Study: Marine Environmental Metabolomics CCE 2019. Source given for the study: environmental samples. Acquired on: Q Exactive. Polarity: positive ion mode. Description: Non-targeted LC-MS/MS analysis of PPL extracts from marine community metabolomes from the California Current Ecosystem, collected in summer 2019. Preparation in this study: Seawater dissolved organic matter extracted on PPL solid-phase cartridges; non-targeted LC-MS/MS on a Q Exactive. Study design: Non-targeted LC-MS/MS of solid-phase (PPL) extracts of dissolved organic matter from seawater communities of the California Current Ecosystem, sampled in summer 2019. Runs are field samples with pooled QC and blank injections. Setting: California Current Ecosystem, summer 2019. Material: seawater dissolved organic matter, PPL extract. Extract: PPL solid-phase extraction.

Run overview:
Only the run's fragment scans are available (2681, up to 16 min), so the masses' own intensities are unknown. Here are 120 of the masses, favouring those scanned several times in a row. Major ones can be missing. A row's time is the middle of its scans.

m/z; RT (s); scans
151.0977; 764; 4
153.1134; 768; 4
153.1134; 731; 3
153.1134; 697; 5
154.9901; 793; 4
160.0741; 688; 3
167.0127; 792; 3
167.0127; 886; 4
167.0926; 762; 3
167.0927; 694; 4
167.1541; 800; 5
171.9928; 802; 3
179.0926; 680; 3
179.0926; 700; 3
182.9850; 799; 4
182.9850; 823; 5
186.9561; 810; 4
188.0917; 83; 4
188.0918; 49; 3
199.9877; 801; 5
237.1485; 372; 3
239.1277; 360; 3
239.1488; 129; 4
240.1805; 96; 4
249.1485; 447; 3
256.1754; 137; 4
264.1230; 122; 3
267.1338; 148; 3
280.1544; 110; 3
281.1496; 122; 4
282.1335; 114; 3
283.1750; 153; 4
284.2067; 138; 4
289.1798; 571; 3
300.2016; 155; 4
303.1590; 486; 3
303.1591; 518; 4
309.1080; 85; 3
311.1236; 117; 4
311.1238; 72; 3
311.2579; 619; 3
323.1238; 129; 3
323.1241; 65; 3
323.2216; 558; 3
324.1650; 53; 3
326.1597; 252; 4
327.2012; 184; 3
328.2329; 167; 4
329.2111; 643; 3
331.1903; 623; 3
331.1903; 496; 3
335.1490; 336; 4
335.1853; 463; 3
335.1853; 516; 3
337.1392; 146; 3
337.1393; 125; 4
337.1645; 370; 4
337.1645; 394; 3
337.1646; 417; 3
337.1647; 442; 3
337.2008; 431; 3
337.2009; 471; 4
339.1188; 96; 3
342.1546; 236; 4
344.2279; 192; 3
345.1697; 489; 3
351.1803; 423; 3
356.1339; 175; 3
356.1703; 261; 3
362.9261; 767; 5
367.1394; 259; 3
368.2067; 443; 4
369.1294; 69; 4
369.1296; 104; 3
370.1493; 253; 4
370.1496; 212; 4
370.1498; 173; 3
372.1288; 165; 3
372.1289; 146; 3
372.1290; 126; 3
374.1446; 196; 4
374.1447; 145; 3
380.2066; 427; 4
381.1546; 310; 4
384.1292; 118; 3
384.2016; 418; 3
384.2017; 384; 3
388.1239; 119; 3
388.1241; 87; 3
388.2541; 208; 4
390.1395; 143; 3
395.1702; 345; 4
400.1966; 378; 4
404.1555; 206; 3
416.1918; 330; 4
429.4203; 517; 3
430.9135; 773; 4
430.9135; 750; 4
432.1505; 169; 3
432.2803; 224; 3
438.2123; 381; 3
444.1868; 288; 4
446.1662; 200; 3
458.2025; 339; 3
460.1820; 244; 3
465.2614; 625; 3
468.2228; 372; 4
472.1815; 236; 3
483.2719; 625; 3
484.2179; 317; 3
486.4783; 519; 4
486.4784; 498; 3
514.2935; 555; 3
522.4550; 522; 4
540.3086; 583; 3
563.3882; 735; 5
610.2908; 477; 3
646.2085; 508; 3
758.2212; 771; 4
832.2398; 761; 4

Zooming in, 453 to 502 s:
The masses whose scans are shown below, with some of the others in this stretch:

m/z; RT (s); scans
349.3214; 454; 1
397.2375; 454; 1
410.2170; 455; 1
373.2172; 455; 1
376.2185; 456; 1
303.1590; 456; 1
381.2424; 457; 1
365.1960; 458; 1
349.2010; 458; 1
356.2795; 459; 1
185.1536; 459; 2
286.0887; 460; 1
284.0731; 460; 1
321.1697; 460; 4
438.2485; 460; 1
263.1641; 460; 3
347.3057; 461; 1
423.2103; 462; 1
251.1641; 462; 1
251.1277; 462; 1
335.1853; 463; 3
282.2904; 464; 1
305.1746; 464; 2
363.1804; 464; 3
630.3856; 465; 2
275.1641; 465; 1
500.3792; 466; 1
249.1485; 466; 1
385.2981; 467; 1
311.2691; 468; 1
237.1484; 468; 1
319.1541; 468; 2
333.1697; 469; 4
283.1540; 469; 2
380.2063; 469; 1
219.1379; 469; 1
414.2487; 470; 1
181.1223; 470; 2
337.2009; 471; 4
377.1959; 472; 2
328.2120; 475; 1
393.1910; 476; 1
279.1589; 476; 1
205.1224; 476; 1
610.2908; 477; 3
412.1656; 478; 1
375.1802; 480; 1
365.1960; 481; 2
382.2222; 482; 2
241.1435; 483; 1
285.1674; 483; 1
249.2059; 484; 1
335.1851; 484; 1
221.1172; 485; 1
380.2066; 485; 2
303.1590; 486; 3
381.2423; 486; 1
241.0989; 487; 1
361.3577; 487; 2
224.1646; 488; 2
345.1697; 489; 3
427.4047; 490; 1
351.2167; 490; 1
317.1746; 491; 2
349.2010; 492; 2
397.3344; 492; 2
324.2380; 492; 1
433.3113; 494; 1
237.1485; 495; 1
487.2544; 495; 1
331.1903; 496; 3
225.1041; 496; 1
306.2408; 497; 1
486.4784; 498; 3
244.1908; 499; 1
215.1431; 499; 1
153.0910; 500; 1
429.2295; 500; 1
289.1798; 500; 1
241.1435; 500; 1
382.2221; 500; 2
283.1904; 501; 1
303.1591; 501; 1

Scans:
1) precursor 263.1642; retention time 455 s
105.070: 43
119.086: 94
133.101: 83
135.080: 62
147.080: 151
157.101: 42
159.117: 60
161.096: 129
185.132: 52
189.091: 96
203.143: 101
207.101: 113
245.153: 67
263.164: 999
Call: Composition C16H23O3+; not identified further.
Fragment ions:
- 263.164: precursor
- 245.153: C16H21O2+
- 207.101: C12H15O3+
- 203.143: C14H19O+
- 189.091: C12H13O2+
- 185.132: C14H17+
- 161.096: C11H13O+
- 159.117: C12H15+
- 157.101: C12H13+
- 147.080: C10H11O+
- 135.080: C9H11O+
- 119.086: C9H11+
- 105.070: C8H9+

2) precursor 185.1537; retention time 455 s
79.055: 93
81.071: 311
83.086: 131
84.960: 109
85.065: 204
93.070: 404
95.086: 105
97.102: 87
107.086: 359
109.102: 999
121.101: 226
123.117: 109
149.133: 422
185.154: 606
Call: Likely formula C11H20O2 ([M+H]+, ion C11H21O2+).
Fragment ions:
- 185.154: precursor
- 149.133: C11H17+
- 123.117: C9H15+
- 121.101: C9H13+
- 109.102: C8H13+
- 107.086: C8H11+
- 97.102: C7H13+
- 95.086: C7H11+
- 93.070: C7H9+
- 85.065: C5H9O+
- 83.086: C6H11+
- 81.071: C6H9+
- 79.055: C6H7+

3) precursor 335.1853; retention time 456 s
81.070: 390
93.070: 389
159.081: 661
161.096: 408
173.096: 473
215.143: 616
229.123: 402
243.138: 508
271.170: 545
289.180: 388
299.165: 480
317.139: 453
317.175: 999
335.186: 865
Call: Composition C19H27O5+; not identified further.
Fragment ions:
- 335.186: precursor
- 317.175: C19H25O4+
- 299.165: C19H23O3+
- 289.180: C18H25O3+
- 271.170: C18H23O2+
- 243.138: C16H19O2+
- 229.123: C15H17O2+
- 215.143: C15H19O+
- 173.096: C12H13O+
- 161.096: C11H13O+
- 159.081: C11H11O+
- 93.070: C7H9+
- 81.070: C6H9+

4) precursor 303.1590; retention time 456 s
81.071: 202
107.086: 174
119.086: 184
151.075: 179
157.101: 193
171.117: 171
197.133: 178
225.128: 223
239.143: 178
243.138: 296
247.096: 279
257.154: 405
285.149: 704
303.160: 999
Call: Composition C18H23O4+; not identified further.
Fragment ions:
- 303.160: precursor
- 285.149: C18H21O3+
- 257.154: C17H21O2+
- 247.096: C14H15O4+
- 243.138: C16H19O2+
- 239.143: C17H19O+
- 225.128: C16H17O+
- 197.133: C15H17+
- 171.117: C13H15+
- 157.101: C12H13+
- 151.075: C9H11O2+
- 119.086: C9H11+
- 107.086: C8H11+
- 81.071: C6H9+

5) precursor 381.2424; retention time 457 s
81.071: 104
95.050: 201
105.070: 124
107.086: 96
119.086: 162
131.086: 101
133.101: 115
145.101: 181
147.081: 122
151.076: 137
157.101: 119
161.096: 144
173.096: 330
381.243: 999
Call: Composition C25H33O3+; not identified further.
Fragment ions:
- 381.243: precursor
- 173.096: C12H13O+
- 161.096: C11H13O+
- 157.101: C12H13+
- 151.076: C9H11O2+
- 147.081: C10H11O+
- 131.086: C10H11+
- 119.086: C9H11+
- 107.086: C8H11+
- 105.070: C8H9+
- 95.050: C6H7O+
- 81.071: C6H9+

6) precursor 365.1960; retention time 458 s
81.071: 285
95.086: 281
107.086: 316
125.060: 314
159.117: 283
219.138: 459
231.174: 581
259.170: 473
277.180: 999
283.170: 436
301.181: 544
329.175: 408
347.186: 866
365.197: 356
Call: Likely formula C20H28O6 ([M+H]+, ion C20H29O6+).
Fragment ions:
- 365.197: precursor
- 347.186: C20H27O5+
- 329.175: C20H25O4+
- 301.181: C19H25O3+
- 283.170: C19H23O2+
- 277.180: C17H25O3+
- 259.170: C17H23O2+
- 231.174: C16H23O+
- 219.138: C14H19O2+
- 159.117: C12H15+
- 125.060: C7H9O2+
- 107.086: C8H11+
- 95.086: C7H11+
- 81.071: C6H9+

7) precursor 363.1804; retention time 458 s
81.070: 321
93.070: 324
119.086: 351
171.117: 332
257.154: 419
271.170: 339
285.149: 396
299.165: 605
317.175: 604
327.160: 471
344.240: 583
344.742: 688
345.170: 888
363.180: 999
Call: Likely formula C20H26O6 ([M+H]+, ion C20H27O6+).
Fragment ions:
- 363.180: precursor
- 345.170: C20H25O5+
- 327.160: C20H23O4+
- 317.175: C19H25O4+
- 299.165: C19H23O3+
- 285.149: C18H21O3+
- 271.170: C18H23O2+
- 257.154: C17H21O2+
- 171.117: C13H15+
- 119.086: C9H11+
- 93.070: C7H9+
- 81.070: C6H9+

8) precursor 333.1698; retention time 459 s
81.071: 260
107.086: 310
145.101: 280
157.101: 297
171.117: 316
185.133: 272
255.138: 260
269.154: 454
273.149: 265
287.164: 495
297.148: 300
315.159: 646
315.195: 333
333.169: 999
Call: Composition C19H25O5+; not identified further.
Fragment ions:
- 333.169: precursor
- 315.159: C19H23O4+
- 297.148: C19H21O3+
- 287.164: C18H23O3+
- 273.149: C17H21O3+
- 269.154: C18H21O2+
- 255.138: C17H19O2+
- 185.133: C14H17+
- 171.117: C13H15+
- 157.101: C12H13+
- 107.086: C8H11+
- 81.071: C6H9+

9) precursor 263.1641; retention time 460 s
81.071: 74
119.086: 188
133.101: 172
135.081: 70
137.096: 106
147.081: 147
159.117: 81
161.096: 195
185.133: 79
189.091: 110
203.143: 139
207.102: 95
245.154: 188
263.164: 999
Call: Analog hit: Damsin | C=C1C(=O)OC2C1CCC(C)C1CCC(=O)C12C | [M+H]+ | delta +14.0157 | +CH2. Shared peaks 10, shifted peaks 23. Ion C16H23O3+, neutral C16H22O3. Treat the relationship as a lead only.
Fragment ions:
- 263.164: precursor
- 245.154: C16H21O2+
- 203.143: C14H19O+
- 189.091: C12H13O2+
- 185.133: C14H17+
- 161.096: C11H13O+
- 159.117: C12H15+
- 147.081: C10H11O+
- 137.096: C9H13O+
- 135.081: C9H11O+
- 119.086: C9H11+
- 81.071: C6H9+

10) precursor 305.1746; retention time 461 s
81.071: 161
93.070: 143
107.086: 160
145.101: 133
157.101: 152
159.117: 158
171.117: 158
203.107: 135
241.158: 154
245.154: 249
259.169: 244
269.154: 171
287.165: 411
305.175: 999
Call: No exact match. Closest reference: parthenolide, C=C1C(=O)OC2C1CCC(C)=CCCC1(C)OC21 ([M+H]+ 249.1485), shifted by +56.0262 (+C3H4O). 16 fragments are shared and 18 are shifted. Likely C18H24O4, observed as [M+H]+. The scaffold is a hypothesis.
Fragment ions:
- 305.175: precursor
- 287.165: C18H23O3+
- 269.154: C18H21O2+
- 259.169: C17H23O2+
- 245.154: C16H21O2+
- 241.158: C17H21O+
- 203.107: C13H15O2+
- 171.117: C13H15+
- 159.117: C12H15+
- 157.101: C12H13+
- 107.086: C8H11+
- 93.070: C7H9+
- 81.071: C6H9+

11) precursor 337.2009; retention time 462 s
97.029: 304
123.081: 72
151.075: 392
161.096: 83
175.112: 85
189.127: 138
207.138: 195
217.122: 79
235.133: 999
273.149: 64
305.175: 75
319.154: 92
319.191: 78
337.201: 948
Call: Composition C19H29O5+; not identified further.
Fragment ions:
- 337.201: precursor
- 319.191: C19H27O4+
- 305.175: C18H25O4+
- 273.149: C17H21O3+
- 235.133: C14H19O3+
- 217.122: C14H17O2+
- 207.138: C13H19O2+
- 189.127: C13H17O+
- 175.112: C12H15O+
- 161.096: C11H13O+
- 151.075: C9H11O2+
- 123.081: C8H11O+
- 97.029: C5H5O2+

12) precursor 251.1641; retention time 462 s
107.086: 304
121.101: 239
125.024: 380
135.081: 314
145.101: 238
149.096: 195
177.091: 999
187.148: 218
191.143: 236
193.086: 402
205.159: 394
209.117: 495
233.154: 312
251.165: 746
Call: Likely formula C15H22O3 ([M+H]+, ion C15H23O3+).
Fragment ions:
- 251.165: precursor
- 233.154: C15H21O2+
- 209.117: C12H17O3+
- 205.159: C14H21O+
- 193.086: C11H13O3+
- 191.143: C13H19O+
- 187.148: C14H19+
- 177.091: C11H13O2+
- 149.096: C10H13O+
- 135.081: C9H11O+
- 125.024: C6H5O3+
- 121.101: C9H13+
- 107.086: C8H11+

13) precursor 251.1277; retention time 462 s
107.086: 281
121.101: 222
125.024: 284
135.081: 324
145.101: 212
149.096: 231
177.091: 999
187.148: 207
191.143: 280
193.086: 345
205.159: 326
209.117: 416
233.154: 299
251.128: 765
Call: Composition C14H19O4+; not identified further.
Fragment ions:
- 251.128: precursor
- 209.117: C12H17O3+
- 193.086: C11H13O3+
- 177.091: C11H13O2+
- 149.096: C10H13O+
- 135.081: C9H11O+
- 125.024: C6H5O3+
- 121.101: C9H13+
- 107.086: C8H11+

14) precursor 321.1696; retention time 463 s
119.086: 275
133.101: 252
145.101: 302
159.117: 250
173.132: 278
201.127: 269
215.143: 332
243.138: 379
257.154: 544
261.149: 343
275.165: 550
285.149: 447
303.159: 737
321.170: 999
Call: Composition C18H25O5+; not identified further.
Fragment ions:
- 321.170: precursor
- 303.159: C18H23O4+
- 285.149: C18H21O3+
- 275.165: C17H23O3+
- 261.149: C16H21O3+
- 257.154: C17H21O2+
- 243.138: C16H19O2+
- 215.143: C15H19O+
- 201.127: C14H17O+
- 173.132: C13H17+
- 159.117: C12H15+
- 119.086: C9H11+

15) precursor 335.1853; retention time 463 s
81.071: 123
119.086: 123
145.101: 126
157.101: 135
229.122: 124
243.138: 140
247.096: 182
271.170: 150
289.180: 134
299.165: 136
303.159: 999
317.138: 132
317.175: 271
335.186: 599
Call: Composition C19H27O5+; not identified further.
Fragment ions:
- 335.186: precursor
- 317.175: C19H25O4+
- 303.159: C18H23O4+
- 299.165: C19H23O3+
- 289.180: C18H25O3+
- 271.170: C18H23O2+
- 243.138: C16H19O2+
- 229.122: C15H17O2+
- 157.101: C12H13+
- 119.086: C9H11+
- 81.071: C6H9+

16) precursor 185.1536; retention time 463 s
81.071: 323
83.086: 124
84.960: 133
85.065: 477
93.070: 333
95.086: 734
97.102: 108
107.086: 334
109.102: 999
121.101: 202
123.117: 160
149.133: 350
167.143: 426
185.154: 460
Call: Likely formula C11H20O2 ([M+H]+, ion C11H21O2+).
Fragment ions:
- 185.154: precursor
- 167.143: C11H19O+
- 149.133: C11H17+
- 123.117: C9H15+
- 121.101: C9H13+
- 109.102: C8H13+
- 107.086: C8H11+
- 97.102: C7H13+
- 95.086: C7H11+
- 93.070: C7H9+
- 85.065: C5H9O+
- 83.086: C6H11+
- 81.071: C6H9+

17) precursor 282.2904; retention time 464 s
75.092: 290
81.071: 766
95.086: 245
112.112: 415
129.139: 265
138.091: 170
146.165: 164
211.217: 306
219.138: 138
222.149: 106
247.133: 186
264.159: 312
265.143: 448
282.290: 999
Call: Likely formula C17H35N3 ([M+H]+, ion C17H36N3+).
Fragment ions:
- 282.290: precursor
- 211.217: C13H27N2+
- 146.165: C7H20N3+
- 129.139: C7H17N2+
- 112.112: C7H14N+
- 95.086: C7H11+
- 81.071: C6H9+
- 75.092: C3H11N2+

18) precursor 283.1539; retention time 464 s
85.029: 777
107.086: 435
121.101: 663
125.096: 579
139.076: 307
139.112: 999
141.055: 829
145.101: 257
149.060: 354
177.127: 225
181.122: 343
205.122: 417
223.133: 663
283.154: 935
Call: Likely formula C15H22O5 ([M+H]+, ion C15H23O5+).
Fragment ions:
- 283.154: precursor
- 223.133: C13H19O3+
- 205.122: C13H17O2+
- 181.122: C11H17O2+
- 177.127: C12H17O+
- 149.060: C9H9O2+
- 141.055: C7H9O3+
- 139.112: C9H15O+
- 139.076: C8H11O2+
- 125.096: C8H13O+
- 121.101: C9H13+
- 107.086: C8H11+
- 85.029: C4H5O2+

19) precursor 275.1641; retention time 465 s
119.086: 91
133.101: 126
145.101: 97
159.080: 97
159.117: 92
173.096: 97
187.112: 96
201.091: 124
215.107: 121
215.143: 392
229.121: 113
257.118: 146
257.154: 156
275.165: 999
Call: Composition C17H23O3+; not identified further.
Fragment ions:
- 275.165: precursor
- 257.154: C17H21O2+
- 215.143: C15H19O+
- 215.107: C14H15O2+
- 201.091: C13H13O2+
- 187.112: C13H15O+
- 173.096: C12H13O+
- 159.117: C12H15+
- 159.080: C11H11O+
- 119.086: C9H11+

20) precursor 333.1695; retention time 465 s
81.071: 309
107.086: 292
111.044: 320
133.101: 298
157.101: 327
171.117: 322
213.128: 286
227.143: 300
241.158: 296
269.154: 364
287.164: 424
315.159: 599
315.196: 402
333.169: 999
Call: Composition C19H25O5+; not identified further.
Fragment ions:
- 333.169: precursor
- 315.159: C19H23O4+
- 287.164: C18H23O3+
- 269.154: C18H21O2+
- 227.143: C16H19O+
- 213.128: C15H17O+
- 171.117: C13H15+
- 157.101: C12H13+
- 111.044: C6H7O2+
- 107.086: C8H11+
- 81.071: C6H9+

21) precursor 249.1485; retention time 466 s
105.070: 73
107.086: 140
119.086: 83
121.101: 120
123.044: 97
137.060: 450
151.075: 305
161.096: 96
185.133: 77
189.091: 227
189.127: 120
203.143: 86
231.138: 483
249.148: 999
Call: Likely formula C15H20O3 ([M+H]+, ion C15H21O3+).
Fragment ions:
- 249.148: precursor
- 231.138: C15H19O2+
- 203.143: C14H19O+
- 189.127: C13H17O+
- 189.091: C12H13O2+
- 185.133: C14H17+
- 161.096: C11H13O+
- 151.075: C9H11O2+
- 137.060: C8H9O2+
- 123.044: C7H7O2+
- 121.101: C9H13+
- 119.086: C9H11+
- 107.086: C8H11+
- 105.070: C8H9+

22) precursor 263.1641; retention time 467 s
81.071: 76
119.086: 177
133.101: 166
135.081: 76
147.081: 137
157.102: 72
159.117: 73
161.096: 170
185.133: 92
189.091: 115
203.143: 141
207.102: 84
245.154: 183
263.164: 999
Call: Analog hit: Damsin | C=C1C(=O)OC2C1CCC(C)C1CCC(=O)C12C | [M+H]+ | delta +14.0157 | +CH2. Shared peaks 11, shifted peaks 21. Formula C16H22O3, [M+H]+. The scaffold is a hypothesis.
Fragment ions:
- 263.164: precursor
- 245.154: C16H21O2+
- 203.143: C14H19O+
- 189.091: C12H13O2+
- 185.133: C14H17+
- 161.096: C11H13O+
- 159.117: C12H15+
- 157.102: C12H13+
- 147.081: C10H11O+
- 135.081: C9H11O+
- 119.086: C9H11+
- 81.071: C6H9+

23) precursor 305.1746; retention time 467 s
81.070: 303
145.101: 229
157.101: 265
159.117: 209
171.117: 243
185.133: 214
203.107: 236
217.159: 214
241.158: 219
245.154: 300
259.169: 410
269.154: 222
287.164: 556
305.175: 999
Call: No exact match. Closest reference: parthenolide, C=C1C(=O)OC2C1CCC(C)=CCCC1(C)OC21 ([M+H]+ 249.1485), shifted by +56.0262 (+C3H4O). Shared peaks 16, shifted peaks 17. Likely C18H24O4, observed as [M+H]+. The formula is firmer than the structure.
Fragment ions:
- 305.175: precursor
- 287.164: C18H23O3+
- 269.154: C18H21O2+
- 259.169: C17H23O2+
- 245.154: C16H21O2+
- 241.158: C17H21O+
- 217.159: C15H21O+
- 203.107: C13H15O2+
- 185.133: C14H17+
- 171.117: C13H15+
- 159.117: C12H15+
- 157.101: C12H13+
- 81.070: C6H9+

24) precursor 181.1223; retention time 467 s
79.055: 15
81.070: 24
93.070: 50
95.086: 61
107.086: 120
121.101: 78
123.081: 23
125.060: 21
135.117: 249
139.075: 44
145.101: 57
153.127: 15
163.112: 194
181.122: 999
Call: Dihydroactinidiolide, C11H16O2, [M+H]+, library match (level 2). SMILES CC1(C)CCCC2(C)OC(=O)C=C12.
Fragment ions:
- 181.122: precursor
- 163.112: C11H15O+
- 153.127: C10H17O+
- 139.075: C8H11O2+
- 135.117: C10H15+
- 125.060: C7H9O2+
- 123.081: C8H11O+
- 121.101: C9H13+
- 107.086: C8H11+
- 95.086: C7H11+
- 93.070: C7H9+
- 81.070: C6H9+
- 79.055: C6H7+

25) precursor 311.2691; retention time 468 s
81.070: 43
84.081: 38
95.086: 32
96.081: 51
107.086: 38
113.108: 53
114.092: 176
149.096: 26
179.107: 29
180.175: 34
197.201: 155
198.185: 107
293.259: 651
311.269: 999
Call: Composition C18H35N2O2+; not identified further.
Fragment ions:
- 311.269: precursor
- 293.259: C18H33N2O+
- 198.185: C12H24NO+
- 197.201: C12H25N2+
- 180.175: C12H22N+
- 114.092: C6H12NO+
- 113.108: C6H13N2+
- 107.086: C8H11+
- 96.081: C6H10N+
- 95.086: C7H11+
- 84.081: C5H10N+
- 81.070: C6H9+
Chance of each structure for C18H34N2O2 [M+H]+:
- 1,8-diazacycloicosane-2,9-dione, O=C1CCCCCCCCCCCNC(=O)CCCCCN1, p=0.43
- none of these, p=0.57

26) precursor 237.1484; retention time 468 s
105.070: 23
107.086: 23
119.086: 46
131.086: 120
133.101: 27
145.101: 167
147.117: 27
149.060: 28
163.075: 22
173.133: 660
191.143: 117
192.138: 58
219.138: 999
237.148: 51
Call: Likely formula C14H20O3 ([M+H]+, ion C14H21O3+).
Fragment ions:
- 237.148: precursor
- 219.138: C14H19O2+
- 191.143: C13H19O+
- 173.133: C13H17+
- 131.086: C10H11+
- 119.086: C9H11+

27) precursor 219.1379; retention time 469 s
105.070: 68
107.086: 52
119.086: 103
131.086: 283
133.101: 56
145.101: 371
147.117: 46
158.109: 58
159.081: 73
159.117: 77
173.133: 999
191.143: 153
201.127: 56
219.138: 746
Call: Appears at about the same time as scan 26, and the two masses fit one molecule, C14H20O3, as [M+H]+ there and [M+H-H2O]+ here. The ion is then C14H19O2+.
Fragment ions:
- 219.138: precursor
- 201.127: C14H17O+
- 191.143: C13H19O+
- 173.133: C13H17+
- 159.117: C12H15+
- 159.081: C11H11O+
- 147.117: C11H15+
- 131.086: C10H11+
- 119.086: C9H11+
- 107.086: C8H11+
- 105.070: C8H9+

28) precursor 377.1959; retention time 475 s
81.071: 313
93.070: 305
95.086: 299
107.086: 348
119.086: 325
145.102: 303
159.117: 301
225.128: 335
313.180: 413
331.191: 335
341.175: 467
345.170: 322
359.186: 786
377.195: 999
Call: Likely formula C21H28O6 ([M+H]+, ion C21H29O6+).
Fragment ions:
- 377.195: precursor
- 359.186: C21H27O5+
- 345.170: C20H25O5+
- 341.175: C21H25O4+
- 331.191: C20H27O4+
- 313.180: C20H25O3+
- 225.128: C16H17O+
- 159.117: C12H15+
- 119.086: C9H11+
- 107.086: C8H11+
- 95.086: C7H11+
- 93.070: C7H9+
- 81.071: C6H9+

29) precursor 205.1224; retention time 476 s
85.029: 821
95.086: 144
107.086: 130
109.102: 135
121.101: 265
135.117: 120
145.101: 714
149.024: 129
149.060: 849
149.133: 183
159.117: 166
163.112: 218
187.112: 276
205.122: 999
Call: Composition C13H17O2+; not identified further.
Fragment ions:
- 205.122: precursor
- 187.112: C13H15O+
- 163.112: C11H15O+
- 159.117: C12H15+
- 149.133: C11H17+
- 149.060: C9H9O2+
- 135.117: C10H15+
- 121.101: C9H13+
- 109.102: C8H13+
- 107.086: C8H11+
- 95.086: C7H11+
- 85.029: C4H5O2+

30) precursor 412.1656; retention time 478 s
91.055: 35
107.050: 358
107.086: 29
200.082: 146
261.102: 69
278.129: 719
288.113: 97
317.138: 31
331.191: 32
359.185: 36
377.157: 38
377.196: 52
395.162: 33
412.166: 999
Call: C25H21N3O3, seen as [M+H]+; assigned to Coelenteramide, O=C(Cc1ccc(O)cc1)Nc1ncc(-c2ccc(O)cc2)nc1Cc1ccccc1.
Fragment ions:
- 412.166: precursor
- 278.129: C17H16N3O+ (piece *Nc1ncc(-c2ccc(O)cc2)nc1Cc1ccccc1)
- 261.102: C17H13N2O+ (piece *c1ncc(-c2ccc(O)cc2)nc1Cc1ccccc1)
- 200.082: C11H10N3O+
- 107.086: C8H11+
- 107.050: C7H7O+ hydroxybenzyl
- 91.055: C7H7+ benzyl/tropylium
Chance of each structure for C25H21N3O3 [M+H]+:
- Coelenteramide, O=C(Cc1ccc(O)cc1)Nc1ncc(-c2ccc(O)cc2)nc1Cc1ccccc1, p=0.97
- none of these, p=0.03

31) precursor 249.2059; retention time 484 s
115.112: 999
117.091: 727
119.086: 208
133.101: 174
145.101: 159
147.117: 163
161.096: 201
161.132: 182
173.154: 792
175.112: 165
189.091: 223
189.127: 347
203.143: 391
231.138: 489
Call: Likely formula C13H28O4 ([M+H]+, ion C13H29O4+).
Fragment ions:
- 173.154: C10H21O2+
- 161.132: C12H17+
- 147.117: C11H15+
- 119.086: C9H11+
- 117.091: C6H13O2+
- 115.112: C7H15O+

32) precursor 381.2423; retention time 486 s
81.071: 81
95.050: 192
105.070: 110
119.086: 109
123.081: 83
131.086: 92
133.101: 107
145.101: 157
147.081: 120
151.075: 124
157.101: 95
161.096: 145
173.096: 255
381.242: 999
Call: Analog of Gestodene (C#CC1(O)C=CC2C3CCC4=CC(=O)CCC4C3CCC21CC); mass difference +70.0419, +C4H6O. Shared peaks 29, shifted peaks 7. That gives C25H32O3 ([M+H]+). The link is tentative.
Fragment ions:
- 381.242: precursor
- 173.096: C12H13O+
- 161.096: C11H13O+
- 157.101: C12H13+
- 151.075: C9H11O2+
- 147.081: C10H11O+
- 131.086: C10H11+
- 123.081: C8H11O+
- 119.086: C9H11+
- 105.070: C8H9+
- 81.071: C6H9+

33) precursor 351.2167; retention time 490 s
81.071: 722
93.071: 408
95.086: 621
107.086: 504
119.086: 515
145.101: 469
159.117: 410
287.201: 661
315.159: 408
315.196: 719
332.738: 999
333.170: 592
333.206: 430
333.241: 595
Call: Likely formula C20H30O5 ([M+H]+, ion C20H31O5+).
Fragment ions:
- 315.196: C20H27O3+
- 287.201: C19H27O2+
- 159.117: C12H15+
- 119.086: C9H11+
- 107.086: C8H11+
- 95.086: C7H11+
- 93.071: C7H9+
- 81.071: C6H9+

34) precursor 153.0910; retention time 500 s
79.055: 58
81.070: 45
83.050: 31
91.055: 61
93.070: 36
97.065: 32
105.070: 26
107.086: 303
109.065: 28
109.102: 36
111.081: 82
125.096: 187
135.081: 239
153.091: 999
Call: Composition C9H13O2+; not identified further.
Fragment ions:
- 153.091: precursor
- 135.081: C9H11O+
- 125.096: C8H13O+
- 111.081: C7H11O+
- 109.102: C8H13+
- 109.065: C7H9O+
- 107.086: C8H11+
- 105.070: C8H9+
- 97.065: C6H9O+
- 93.070: C7H9+
- 91.055: C7H7+
- 83.050: C5H7O+
- 81.070: C6H9+
- 79.055: C6H7+

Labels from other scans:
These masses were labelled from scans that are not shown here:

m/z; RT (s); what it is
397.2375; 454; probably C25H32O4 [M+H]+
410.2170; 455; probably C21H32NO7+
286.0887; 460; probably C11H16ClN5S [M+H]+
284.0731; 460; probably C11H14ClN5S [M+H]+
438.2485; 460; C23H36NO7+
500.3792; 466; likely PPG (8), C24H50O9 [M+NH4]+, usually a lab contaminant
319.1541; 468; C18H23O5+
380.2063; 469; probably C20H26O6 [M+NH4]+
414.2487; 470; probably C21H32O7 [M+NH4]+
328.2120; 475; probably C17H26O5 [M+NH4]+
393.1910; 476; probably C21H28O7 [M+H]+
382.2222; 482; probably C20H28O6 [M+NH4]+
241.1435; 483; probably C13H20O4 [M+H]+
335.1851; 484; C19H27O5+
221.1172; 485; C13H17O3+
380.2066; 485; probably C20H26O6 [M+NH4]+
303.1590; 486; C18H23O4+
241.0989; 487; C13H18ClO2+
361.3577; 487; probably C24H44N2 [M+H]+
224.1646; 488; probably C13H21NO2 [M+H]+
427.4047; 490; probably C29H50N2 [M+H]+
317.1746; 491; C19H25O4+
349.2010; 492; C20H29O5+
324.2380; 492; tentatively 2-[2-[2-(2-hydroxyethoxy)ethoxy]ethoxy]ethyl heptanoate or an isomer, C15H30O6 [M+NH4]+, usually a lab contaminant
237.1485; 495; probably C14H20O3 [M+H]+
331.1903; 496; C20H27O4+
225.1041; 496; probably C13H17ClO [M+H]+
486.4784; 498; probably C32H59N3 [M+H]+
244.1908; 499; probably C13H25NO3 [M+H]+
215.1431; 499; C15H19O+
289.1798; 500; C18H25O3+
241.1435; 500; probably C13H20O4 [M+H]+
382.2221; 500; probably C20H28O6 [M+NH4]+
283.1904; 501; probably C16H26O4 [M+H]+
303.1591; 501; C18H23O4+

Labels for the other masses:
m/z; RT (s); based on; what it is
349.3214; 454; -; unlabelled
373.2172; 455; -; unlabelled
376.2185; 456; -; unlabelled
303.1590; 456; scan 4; C18H23O4+
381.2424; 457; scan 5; C25H33O3+
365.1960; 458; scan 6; probably C20H28O6 [M+H]+
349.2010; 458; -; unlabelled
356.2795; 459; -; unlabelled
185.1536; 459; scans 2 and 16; probably C11H20O2 [M+H]+
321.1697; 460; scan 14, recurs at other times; C18H25O5+ (perhaps background, or a peak's tail)
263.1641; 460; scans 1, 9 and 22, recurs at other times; probably C16H22O3 [M+H]+ (perhaps background, or a peak's tail)
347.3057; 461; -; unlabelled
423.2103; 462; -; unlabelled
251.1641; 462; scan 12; probably C15H22O3 [M+H]+
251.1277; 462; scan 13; C14H19O4+
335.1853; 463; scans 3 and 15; C19H27O5+
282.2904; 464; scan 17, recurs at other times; probably C17H35N3 [M+H]+ (perhaps background, or a peak's tail)
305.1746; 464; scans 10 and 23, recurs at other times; probably C18H24O4 [M+H]+ (perhaps background, or a peak's tail)
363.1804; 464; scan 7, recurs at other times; probably C20H26O6 [M+H]+ (perhaps background, or a peak's tail)
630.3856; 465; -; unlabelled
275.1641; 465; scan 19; C17H23O3+
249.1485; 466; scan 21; probably C15H20O3 [M+H]+
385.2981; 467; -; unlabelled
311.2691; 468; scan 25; C18H35N2O2+
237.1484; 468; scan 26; probably C14H20O3 [M+H]+
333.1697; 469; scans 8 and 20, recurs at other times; C19H25O5+ (perhaps background, or a peak's tail)
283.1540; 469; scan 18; probably C15H22O5 [M+H]+
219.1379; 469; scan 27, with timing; probably [M+H-H2O]+ of the molecule that gives 237.1484 (C14H20O3)
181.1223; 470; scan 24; putatively Dihydroactinidiolide, C11H16O2 [M+H]+
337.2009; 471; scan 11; C19H29O5+
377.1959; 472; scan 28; probably C21H28O6 [M+H]+
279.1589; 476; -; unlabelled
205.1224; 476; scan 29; C13H17O2+
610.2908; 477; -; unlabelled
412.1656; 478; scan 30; Coelenteramide, C25H21N3O3 [M+H]+
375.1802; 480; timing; probably [M+H-H2O]+ of the molecule that gives 393.1910 (C21H28O7)
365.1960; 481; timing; probably [M+H]+ of the molecule that gives 382.2222 (C20H28O6)
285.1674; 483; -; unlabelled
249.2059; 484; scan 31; probably C13H28O4 [M+H]+
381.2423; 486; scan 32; probably C25H32O3 [M+H]+
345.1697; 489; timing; probably [M+H-H2O]+ of the molecule that gives 380.2066 (C20H26O6)
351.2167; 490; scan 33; probably C20H30O5 [M+H]+
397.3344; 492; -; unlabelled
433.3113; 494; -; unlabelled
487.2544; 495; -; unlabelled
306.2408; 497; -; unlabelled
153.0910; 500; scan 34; C9H13O2+
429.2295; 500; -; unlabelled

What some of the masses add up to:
- At 468 s, 2 masses probably come from one molecule, C14H20O3: 237.1484 [M+H]+ and 219.1379 [M+H-H2O]+.
- At 476 s, 2 masses probably come from one molecule, C21H28O7: 393.1910 [M+H]+ and 375.1802 [M+H-H2O]+.
- At 482 s, 2 masses probably come from one molecule, C20H28O6: 382.2222 [M+NH4]+ and 365.1960 [M+H]+.
- At 485 s, 2 masses probably come from one molecule, C20H26O6: 380.2066 [M+NH4]+ and 345.1697 [M+H-H2O]+.